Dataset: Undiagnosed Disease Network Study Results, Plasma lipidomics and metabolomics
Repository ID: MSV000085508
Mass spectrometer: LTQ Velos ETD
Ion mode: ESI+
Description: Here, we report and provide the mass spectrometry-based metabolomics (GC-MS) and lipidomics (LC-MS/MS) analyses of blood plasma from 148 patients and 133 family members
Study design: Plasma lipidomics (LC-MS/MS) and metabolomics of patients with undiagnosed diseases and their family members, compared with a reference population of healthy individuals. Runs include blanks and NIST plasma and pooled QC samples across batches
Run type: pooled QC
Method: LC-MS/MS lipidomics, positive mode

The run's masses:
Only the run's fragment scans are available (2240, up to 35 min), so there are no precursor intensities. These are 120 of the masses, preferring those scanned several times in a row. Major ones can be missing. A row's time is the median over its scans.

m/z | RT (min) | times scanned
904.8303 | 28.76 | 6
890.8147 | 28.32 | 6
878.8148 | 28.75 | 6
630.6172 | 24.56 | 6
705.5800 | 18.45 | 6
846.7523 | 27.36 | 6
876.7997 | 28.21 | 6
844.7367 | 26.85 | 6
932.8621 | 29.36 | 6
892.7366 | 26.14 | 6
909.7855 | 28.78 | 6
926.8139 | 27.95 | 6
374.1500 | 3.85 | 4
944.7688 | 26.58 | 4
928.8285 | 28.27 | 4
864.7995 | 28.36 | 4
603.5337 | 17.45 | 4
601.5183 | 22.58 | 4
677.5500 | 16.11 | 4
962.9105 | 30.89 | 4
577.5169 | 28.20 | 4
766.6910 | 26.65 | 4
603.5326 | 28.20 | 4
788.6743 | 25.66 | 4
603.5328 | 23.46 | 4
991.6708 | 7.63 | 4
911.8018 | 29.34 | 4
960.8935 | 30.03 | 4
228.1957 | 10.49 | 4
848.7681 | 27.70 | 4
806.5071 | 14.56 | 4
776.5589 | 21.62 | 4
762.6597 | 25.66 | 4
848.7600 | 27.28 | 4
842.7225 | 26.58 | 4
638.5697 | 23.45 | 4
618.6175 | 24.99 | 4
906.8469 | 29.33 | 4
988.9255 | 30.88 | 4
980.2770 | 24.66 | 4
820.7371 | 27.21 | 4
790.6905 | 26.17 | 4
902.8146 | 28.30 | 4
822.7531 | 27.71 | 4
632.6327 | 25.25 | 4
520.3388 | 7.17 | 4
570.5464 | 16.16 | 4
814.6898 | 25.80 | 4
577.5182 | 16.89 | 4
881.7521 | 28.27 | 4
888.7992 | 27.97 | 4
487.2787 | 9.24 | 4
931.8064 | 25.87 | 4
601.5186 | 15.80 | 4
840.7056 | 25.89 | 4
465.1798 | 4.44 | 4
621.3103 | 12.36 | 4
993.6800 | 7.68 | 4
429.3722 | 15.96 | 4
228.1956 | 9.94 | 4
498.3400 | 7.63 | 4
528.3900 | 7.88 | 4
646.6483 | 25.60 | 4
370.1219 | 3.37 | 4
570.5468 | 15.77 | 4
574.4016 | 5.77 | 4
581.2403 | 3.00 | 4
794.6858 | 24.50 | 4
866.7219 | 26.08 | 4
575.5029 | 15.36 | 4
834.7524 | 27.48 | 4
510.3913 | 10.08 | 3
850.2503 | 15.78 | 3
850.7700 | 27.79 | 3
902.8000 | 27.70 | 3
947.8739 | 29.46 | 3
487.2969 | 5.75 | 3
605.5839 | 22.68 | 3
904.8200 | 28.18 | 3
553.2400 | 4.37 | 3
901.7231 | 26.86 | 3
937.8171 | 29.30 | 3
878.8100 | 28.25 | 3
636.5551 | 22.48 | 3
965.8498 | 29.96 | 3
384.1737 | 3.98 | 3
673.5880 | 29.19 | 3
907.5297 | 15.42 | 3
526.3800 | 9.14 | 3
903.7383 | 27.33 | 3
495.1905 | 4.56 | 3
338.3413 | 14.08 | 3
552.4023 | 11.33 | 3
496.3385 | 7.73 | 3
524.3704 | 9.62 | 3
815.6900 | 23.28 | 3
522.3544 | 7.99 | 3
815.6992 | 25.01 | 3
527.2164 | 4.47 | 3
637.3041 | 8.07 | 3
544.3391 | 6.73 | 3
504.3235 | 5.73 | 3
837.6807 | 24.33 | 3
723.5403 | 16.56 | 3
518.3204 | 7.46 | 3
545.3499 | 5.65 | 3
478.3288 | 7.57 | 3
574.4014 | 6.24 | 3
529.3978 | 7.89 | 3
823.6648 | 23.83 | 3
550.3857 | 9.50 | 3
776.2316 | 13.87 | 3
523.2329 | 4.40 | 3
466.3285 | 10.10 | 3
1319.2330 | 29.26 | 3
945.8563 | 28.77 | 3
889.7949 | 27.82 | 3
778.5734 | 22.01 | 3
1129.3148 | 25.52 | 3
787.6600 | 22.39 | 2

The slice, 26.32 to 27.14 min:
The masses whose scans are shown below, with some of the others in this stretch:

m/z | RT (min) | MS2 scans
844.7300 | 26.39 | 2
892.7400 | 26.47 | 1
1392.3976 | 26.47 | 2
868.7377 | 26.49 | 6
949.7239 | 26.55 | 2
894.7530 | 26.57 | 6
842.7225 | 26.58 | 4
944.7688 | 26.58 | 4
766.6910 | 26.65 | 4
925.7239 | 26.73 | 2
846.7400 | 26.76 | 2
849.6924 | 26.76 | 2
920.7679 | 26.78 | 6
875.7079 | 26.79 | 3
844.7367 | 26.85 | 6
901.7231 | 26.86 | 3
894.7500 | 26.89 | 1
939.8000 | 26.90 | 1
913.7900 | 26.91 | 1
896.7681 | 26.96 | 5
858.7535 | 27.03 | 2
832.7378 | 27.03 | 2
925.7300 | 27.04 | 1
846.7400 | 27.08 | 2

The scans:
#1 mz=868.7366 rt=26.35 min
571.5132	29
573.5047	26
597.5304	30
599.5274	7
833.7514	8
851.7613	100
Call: Ion formula C55H98NO6+; adduct and structure open. This scan alone may not settle the call. Much of the strong signal is not assigned to this ion.

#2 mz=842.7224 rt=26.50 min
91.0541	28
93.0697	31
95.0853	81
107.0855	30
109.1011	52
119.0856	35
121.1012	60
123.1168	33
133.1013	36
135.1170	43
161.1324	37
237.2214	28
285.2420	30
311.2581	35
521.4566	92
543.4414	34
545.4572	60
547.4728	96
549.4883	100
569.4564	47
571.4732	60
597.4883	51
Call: [M+NH4]+ of TG 50:5, C53H92O6 (rule-based lipid annotation). Only the total of carbons and double bonds is known.
Peak assignments:
597.4883 C39H65O4+
571.4732 C37H63O4+
569.4564 C37H61O4+
549.4883 C35H65O4+
547.4728 C35H63O4+
545.4572 C35H61O4+
543.4414 C35H59O4+
521.4566 C33H61O4+
311.2581 C19H35O3+
285.2420 C17H33O3+
237.2214 C16H29O+
161.1324 C12H17+
135.1170 C10H15+
133.1013 C10H13+
123.1168 C9H15+
121.1012 C9H13+
119.0856 C9H11+
109.1011 C8H13+
107.0855 C8H11+
95.0853 C7H11+
93.0697 C7H9+
91.0541 C7H7+

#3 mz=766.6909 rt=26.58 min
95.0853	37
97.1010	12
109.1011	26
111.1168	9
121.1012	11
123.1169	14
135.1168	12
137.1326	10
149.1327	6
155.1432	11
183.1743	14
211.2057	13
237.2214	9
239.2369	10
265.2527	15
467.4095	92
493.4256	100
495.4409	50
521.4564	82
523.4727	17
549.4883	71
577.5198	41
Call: Level 3: TG 44:1 | C47H88O6 | [M+NH4]+.
Peak assignments:
577.5198 C37H69O4+
549.4883 C35H65O4+
523.4727 C33H63O4+
521.4564 C33H61O4+
495.4409 C31H59O4+
493.4256 C31H57O4+
467.4095 C29H55O4+
265.2527 C18H33O+
239.2369 C16H31O+
237.2214 C16H29O+
211.2057 C14H27O+
183.1743 C12H23O+
155.1432 C10H19O+
149.1327 C11H17+
137.1326 C10H17+
135.1168 C10H15+
123.1169 C9H15+
121.1012 C9H13+
111.1168 C8H15+
109.1011 C8H13+
97.1010 C7H13+
95.0853 C7H11+

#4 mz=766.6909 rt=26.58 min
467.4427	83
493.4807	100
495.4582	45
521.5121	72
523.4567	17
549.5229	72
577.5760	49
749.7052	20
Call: Tentative composition C47H92NO6+.

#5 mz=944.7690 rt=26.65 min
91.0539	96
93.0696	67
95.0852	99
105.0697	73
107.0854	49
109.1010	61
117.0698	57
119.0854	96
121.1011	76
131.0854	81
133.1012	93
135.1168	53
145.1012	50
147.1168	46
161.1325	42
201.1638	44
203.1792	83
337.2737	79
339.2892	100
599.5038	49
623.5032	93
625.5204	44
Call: [M+NH4]+ of TG 58:10, C61H98O6 (rule-based lipid annotation).
Peak assignments:
625.5204 C41H69O4+
623.5032 C41H67O4+
599.5038 C39H67O4+
339.2892 C21H39O3+
337.2737 C21H37O3+
203.1792 C15H23+
201.1638 C15H21+
161.1325 C12H17+
147.1168 C11H15+
145.1012 C11H13+
135.1168 C10H15+
133.1012 C10H13+
131.0854 C10H11+
121.1011 C9H13+
119.0854 C9H11+
117.0698 C9H9+
109.1010 C8H13+
107.0854 C8H11+
105.0697 C8H9+
95.0852 C7H11+
93.0696 C7H9+
91.0539 C7H7+

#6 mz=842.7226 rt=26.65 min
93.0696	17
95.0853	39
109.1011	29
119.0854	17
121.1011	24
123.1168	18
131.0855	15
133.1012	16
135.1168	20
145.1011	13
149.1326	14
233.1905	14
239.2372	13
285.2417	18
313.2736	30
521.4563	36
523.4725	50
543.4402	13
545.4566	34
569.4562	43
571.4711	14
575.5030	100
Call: [M+NH4]+ of TG 50:5, C53H92O6 (rule-based lipid annotation). Only the total of carbons and double bonds is known.
Peak assignments:
575.5030 C37H67O4+
571.4711 C37H63O4+
569.4562 C37H61O4+
545.4566 C35H61O4+
543.4402 C35H59O4+
523.4725 C33H63O4+
521.4563 C33H61O4+
313.2736 C19H37O3+
285.2417 C17H33O3+
239.2372 C16H31O+
233.1905 C16H25O+
149.1326 C11H17+
145.1011 C11H13+
135.1168 C10H15+
133.1012 C10H13+
131.0855 C10H11+
123.1168 C9H15+
121.1011 C9H13+
119.0854 C9H11+
109.1011 C8H13+
95.0853 C7H11+
93.0696 C7H9+

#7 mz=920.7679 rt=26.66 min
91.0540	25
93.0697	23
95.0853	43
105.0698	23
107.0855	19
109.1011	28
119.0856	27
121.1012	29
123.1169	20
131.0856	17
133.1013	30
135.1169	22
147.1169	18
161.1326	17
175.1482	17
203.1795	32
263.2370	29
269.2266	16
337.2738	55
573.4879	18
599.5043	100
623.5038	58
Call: Lipid: TG 56:8 (C59H98O6, [M+NH4]+).
Peak assignments:
623.5038 C41H67O4+
599.5043 C39H67O4+
573.4879 C37H65O4+
337.2738 C21H37O3+
269.2266 C20H29+
263.2370 C18H31O+
203.1795 C15H23+
175.1482 C13H19+
161.1326 C12H17+
147.1169 C11H15+
135.1169 C10H15+
133.1013 C10H13+
131.0856 C10H11+
123.1169 C9H15+
121.1012 C9H13+
119.0856 C9H11+
109.1011 C8H13+
107.0855 C8H11+
105.0698 C8H9+
95.0853 C7H11+
93.0697 C7H9+
91.0540 C7H7+

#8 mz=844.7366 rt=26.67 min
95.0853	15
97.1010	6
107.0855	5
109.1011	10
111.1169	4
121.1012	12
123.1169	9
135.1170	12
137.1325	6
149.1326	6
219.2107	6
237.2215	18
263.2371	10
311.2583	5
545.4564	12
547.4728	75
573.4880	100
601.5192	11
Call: Lipid: TG 50:4 (C53H94O6, [M+NH4]+). Only the total of carbons and double bonds is known.
Peak assignments:
601.5192 C39H69O4+
573.4880 C37H65O4+
547.4728 C35H63O4+
545.4564 C35H61O4+
311.2583 C19H35O3+
263.2371 C18H31O+
237.2215 C16H29O+
219.2107 C16H27+
149.1326 C11H17+
137.1325 C10H17+
135.1170 C10H15+
123.1169 C9H15+
121.1012 C9H13+
111.1169 C8H15+
109.1011 C8H13+
107.0855 C8H11+
97.1010 C7H13+
95.0853 C7H11+

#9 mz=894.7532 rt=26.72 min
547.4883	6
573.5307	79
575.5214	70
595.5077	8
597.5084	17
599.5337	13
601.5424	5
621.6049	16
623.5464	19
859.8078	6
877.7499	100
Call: Ion formula C57H100NO6+; adduct and structure open.
Peak assignments:
877.7499 C57H99NO5+•
597.5084 C36H69O6+
595.5077 C40H67O3+
547.4883 C39H63O+

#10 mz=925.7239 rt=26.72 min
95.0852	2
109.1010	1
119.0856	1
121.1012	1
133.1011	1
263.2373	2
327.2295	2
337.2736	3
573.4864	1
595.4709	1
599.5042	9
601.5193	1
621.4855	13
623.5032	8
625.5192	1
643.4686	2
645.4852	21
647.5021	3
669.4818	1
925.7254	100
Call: Appears at about the same time as scan 7, and the two masses fit one molecule, C59H98O6, as [M+NH4]+ there and [M+Na]+ here. That would make the ion C59H98NaO6+.
Peak assignments:
925.7254 precursor
643.4686 C41H64NaO4+
625.5192 C41H69O4+
601.5193 C39H69O4+
599.5042 C39H67O4+
337.2736 C21H37O3+
327.2295 C20H32NaO2+
263.2373 C18H31O+
133.1011 C10H13+
121.1012 C9H13+
119.0856 C9H11+
109.1010 C8H13+
95.0852 C7H11+

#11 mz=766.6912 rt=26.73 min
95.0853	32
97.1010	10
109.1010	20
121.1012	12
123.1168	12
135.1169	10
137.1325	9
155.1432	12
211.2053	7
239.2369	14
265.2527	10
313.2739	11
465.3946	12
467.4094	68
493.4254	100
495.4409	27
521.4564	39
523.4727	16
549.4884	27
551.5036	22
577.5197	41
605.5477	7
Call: [M+NH4]+ of TG 44:1, C47H88O6 (rule-based lipid annotation).
Peak assignments:
605.5477 C39H73O4+
577.5197 C37H69O4+
551.5036 C35H67O4+
549.4884 C35H65O4+
523.4727 C33H63O4+
521.4564 C33H61O4+
495.4409 C31H59O4+
493.4254 C31H57O4+
467.4094 C29H55O4+
465.3946 C29H53O4+
313.2739 C19H37O3+
265.2527 C18H33O+
239.2369 C16H31O+
211.2053 C14H27O+
155.1432 C10H19O+
137.1325 C10H17+
135.1169 C10H15+
123.1168 C9H15+
121.1012 C9H13+
109.1010 C8H13+
97.1010 C7H13+
95.0853 C7H11+

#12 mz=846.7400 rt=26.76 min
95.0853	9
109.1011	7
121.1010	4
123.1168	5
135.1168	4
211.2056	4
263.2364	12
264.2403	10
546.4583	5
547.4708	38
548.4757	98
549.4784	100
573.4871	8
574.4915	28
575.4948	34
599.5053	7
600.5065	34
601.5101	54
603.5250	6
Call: Small ions: 123.1168 C9H15+, 109.1011 C8H13+, 95.0853 C7H11+.

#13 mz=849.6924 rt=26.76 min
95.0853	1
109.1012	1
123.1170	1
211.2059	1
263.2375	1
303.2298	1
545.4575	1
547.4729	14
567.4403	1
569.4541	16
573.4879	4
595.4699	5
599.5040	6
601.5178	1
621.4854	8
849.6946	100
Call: Tentative composition C53H94NaO6+.
Peak assignments:
849.6946 precursor
621.4854 C39H66NaO4+
599.5040 C39H67O4+
573.4879 C37H65O4+
547.4729 C35H63O4+
545.4575 C35H61O4+
303.2298 C18H32NaO2+
263.2375 C18H31O+
211.2059 C14H27O+
123.1170 C9H15+
109.1012 C8H13+
95.0853 C7H11+

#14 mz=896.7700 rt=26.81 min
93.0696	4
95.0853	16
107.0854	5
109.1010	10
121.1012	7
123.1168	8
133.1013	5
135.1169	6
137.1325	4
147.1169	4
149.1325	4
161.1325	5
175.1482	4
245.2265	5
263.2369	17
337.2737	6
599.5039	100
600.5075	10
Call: Lipid: TG 54:6 (C57H98O6, [M+NH4]+).
Peak assignments:
599.5039 C39H67O4+
337.2737 C21H37O3+
263.2369 C18H31O+
245.2265 C18H29+
175.1482 C13H19+
161.1325 C12H17+
149.1325 C11H17+
147.1169 C11H15+
137.1325 C10H17+
135.1169 C10H15+
133.1013 C10H13+
123.1168 C9H15+
121.1012 C9H13+
109.1010 C8H13+
107.0854 C8H11+
95.0853 C7H11+
93.0696 C7H9+

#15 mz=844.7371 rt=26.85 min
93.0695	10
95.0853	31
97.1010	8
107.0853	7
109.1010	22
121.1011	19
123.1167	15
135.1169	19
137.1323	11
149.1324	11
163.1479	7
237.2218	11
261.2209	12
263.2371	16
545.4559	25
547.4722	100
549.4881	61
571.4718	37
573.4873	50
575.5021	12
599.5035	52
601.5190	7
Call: [M+NH4]+ of TG 50:4, C53H94O6 (rule-based lipid annotation).
Peak assignments:
601.5190 C39H69O4+
599.5035 C39H67O4+
575.5021 C37H67O4+
573.4873 C37H65O4+
571.4718 C37H63O4+
549.4881 C35H65O4+
547.4722 C35H63O4+
545.4559 C35H61O4+
263.2371 C18H31O+
261.2209 C18H29O+
237.2218 C16H29O+
163.1479 C12H19+
149.1324 C11H17+
137.1323 C10H17+
135.1169 C10H15+
123.1167 C9H15+
121.1011 C9H13+
109.1010 C8H13+
107.0853 C8H11+
97.1010 C7H13+
95.0853 C7H11+
93.0695 C7H9+

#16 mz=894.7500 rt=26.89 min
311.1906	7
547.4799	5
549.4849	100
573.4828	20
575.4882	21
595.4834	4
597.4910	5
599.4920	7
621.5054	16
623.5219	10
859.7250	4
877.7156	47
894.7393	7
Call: Ion formula C57H100NO6+; adduct and structure open.

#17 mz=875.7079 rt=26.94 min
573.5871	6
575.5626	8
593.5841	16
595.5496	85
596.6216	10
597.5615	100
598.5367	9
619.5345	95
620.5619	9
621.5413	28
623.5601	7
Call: Tentative composition C55H96NaO6+. This scan alone may not settle the call.

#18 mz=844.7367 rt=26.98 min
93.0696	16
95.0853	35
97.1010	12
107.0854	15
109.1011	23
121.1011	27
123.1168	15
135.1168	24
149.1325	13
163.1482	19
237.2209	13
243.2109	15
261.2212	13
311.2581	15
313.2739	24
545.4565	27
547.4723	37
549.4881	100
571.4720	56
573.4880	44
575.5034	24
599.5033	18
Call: Lipid: TG 50:4 (C53H94O6, [M+NH4]+). Only the total of carbons and double bonds is known.
Peak assignments:
599.5033 C39H67O4+
575.5034 C37H67O4+
573.4880 C37H65O4+
571.4720 C37H63O4+
549.4881 C35H65O4+
547.4723 C35H63O4+
545.4565 C35H61O4+
313.2739 C19H37O3+
311.2581 C19H35O3+
261.2212 C18H29O+
243.2109 C18H27+
237.2209 C16H29O+
163.1482 C12H19+
149.1325 C11H17+
135.1168 C10H15+
123.1168 C9H15+
121.1011 C9H13+
109.1011 C8H13+
107.0854 C8H11+
97.1010 C7H13+
95.0853 C7H11+
93.0696 C7H9+

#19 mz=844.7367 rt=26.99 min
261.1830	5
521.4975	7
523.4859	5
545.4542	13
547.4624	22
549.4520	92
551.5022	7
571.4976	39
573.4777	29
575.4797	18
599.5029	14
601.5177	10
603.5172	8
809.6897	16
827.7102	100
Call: Ion formula C53H98NO6+; adduct and structure open. Class: Glycerolipids.
Peak assignments:
827.7102 C53H95O6+ (NH3 lost)
601.5177 C39H69O4+
599.5029 C39H67O4+
571.4976 C37H65NO3+•
551.5022 C35H67O4+
549.4520 C34H61O5+
545.4542 C35H61O4+
523.4859 C37H63O+

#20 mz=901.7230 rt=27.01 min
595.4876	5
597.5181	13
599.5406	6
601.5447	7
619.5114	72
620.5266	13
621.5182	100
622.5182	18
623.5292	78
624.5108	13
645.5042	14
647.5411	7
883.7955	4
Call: Ion formula C57H98NaO6+; adduct and structure open. This scan alone may not settle the call.

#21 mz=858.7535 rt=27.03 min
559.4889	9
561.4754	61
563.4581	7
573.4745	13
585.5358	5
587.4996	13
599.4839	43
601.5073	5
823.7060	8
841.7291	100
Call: Ion formula C54H100NO6+; adduct and structure open. Class: Glycerolipids.
Peak assignments:
841.7291 C54H97O6+ (NH3 lost)
573.4745 C36H63NO4+•
561.4754 C35H63NO4+•

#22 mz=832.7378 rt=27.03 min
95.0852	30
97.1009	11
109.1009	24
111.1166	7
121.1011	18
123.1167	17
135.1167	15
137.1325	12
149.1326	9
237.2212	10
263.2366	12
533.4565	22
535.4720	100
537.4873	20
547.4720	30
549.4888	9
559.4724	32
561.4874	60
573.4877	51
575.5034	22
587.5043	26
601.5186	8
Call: triacylglycerol; TG 49:3; C52H94O6; [M+NH4]+. Sum composition; the individual chains are not resolved.
Peak assignments:
601.5186 C39H69O4+
587.5043 C38H67O4+
575.5034 C37H67O4+
573.4877 C37H65O4+
561.4874 C36H65O4+
559.4724 C36H63O4+
549.4888 C35H65O4+
547.4720 C35H63O4+
537.4873 C34H65O4+
535.4720 C34H63O4+
533.4565 C34H61O4+
263.2366 C18H31O+
237.2212 C16H29O+
149.1326 C11H17+
137.1325 C10H17+
135.1167 C10H15+
123.1167 C9H15+
121.1011 C9H13+
111.1166 C8H15+
109.1009 C8H13+
97.1009 C7H13+
95.0852 C7H11+

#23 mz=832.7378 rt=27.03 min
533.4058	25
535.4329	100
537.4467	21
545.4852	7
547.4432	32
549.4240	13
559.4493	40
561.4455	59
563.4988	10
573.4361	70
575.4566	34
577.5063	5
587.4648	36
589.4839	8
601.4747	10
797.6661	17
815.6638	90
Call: Tentative composition C52H98NO6+. Much of the strong signal is not assigned to this ion.

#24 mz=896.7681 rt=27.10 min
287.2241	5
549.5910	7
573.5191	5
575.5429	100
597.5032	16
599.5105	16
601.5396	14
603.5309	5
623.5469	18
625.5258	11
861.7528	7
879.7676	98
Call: Ion formula C57H102NO6+; adduct and structure open. Class: Glycerolipids.
Peak assignments:
879.7676 C57H101NO5+•
601.5396 C36H73O6+
575.5429 C41H69N+•

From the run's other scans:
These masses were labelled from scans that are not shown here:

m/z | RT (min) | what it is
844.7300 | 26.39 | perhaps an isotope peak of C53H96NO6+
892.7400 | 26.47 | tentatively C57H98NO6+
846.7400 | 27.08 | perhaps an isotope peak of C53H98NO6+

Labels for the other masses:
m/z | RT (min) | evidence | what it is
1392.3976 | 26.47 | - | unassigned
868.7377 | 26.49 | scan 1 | probably C55H98NO6+ (the spectrum may be mixed)
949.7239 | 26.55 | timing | probably [M+Na]+ of the molecule that gives 944.7688 (TG 58:10)
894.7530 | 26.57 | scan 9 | C57H100NO6+
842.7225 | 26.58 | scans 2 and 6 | TG 50:5, C53H92O6 [M+NH4]+
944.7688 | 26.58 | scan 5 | TG 58:10, C61H98O6 [M+NH4]+
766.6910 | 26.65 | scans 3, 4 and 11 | TG 44:1, C47H88O6 [M+NH4]+
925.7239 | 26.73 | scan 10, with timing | probably [M+Na]+ of the molecule that gives 920.7679 (TG 56:8)
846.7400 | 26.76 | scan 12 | unassigned
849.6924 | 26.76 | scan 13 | tentatively C53H94NaO6+
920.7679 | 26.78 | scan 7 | TG 56:8, C59H98O6 [M+NH4]+
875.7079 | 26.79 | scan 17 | tentatively C55H96NaO6+
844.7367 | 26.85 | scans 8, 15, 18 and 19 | TG 50:4, C53H94O6 [M+NH4]+
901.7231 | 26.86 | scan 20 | probably C57H98NaO6+
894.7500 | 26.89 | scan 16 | probably C57H100NO6+
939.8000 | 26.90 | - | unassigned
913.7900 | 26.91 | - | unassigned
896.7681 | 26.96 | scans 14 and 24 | TG 54:6, C57H98O6 [M+NH4]+
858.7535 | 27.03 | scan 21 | C54H100NO6+
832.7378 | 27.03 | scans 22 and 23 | TG 49:3, C52H94O6 [M+NH4]+
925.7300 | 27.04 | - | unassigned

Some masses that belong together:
- At 26.58 min, 2 masses probably come from one molecule, TG 58:10 (C61H98O6): 944.7688 [M+NH4]+ and 949.7239 [M+Na]+.
- At 26.78 min, 2 masses probably come from one molecule, TG 56:8 (C59H98O6): 920.7679 [M+NH4]+ and 925.7239 [M+Na]+.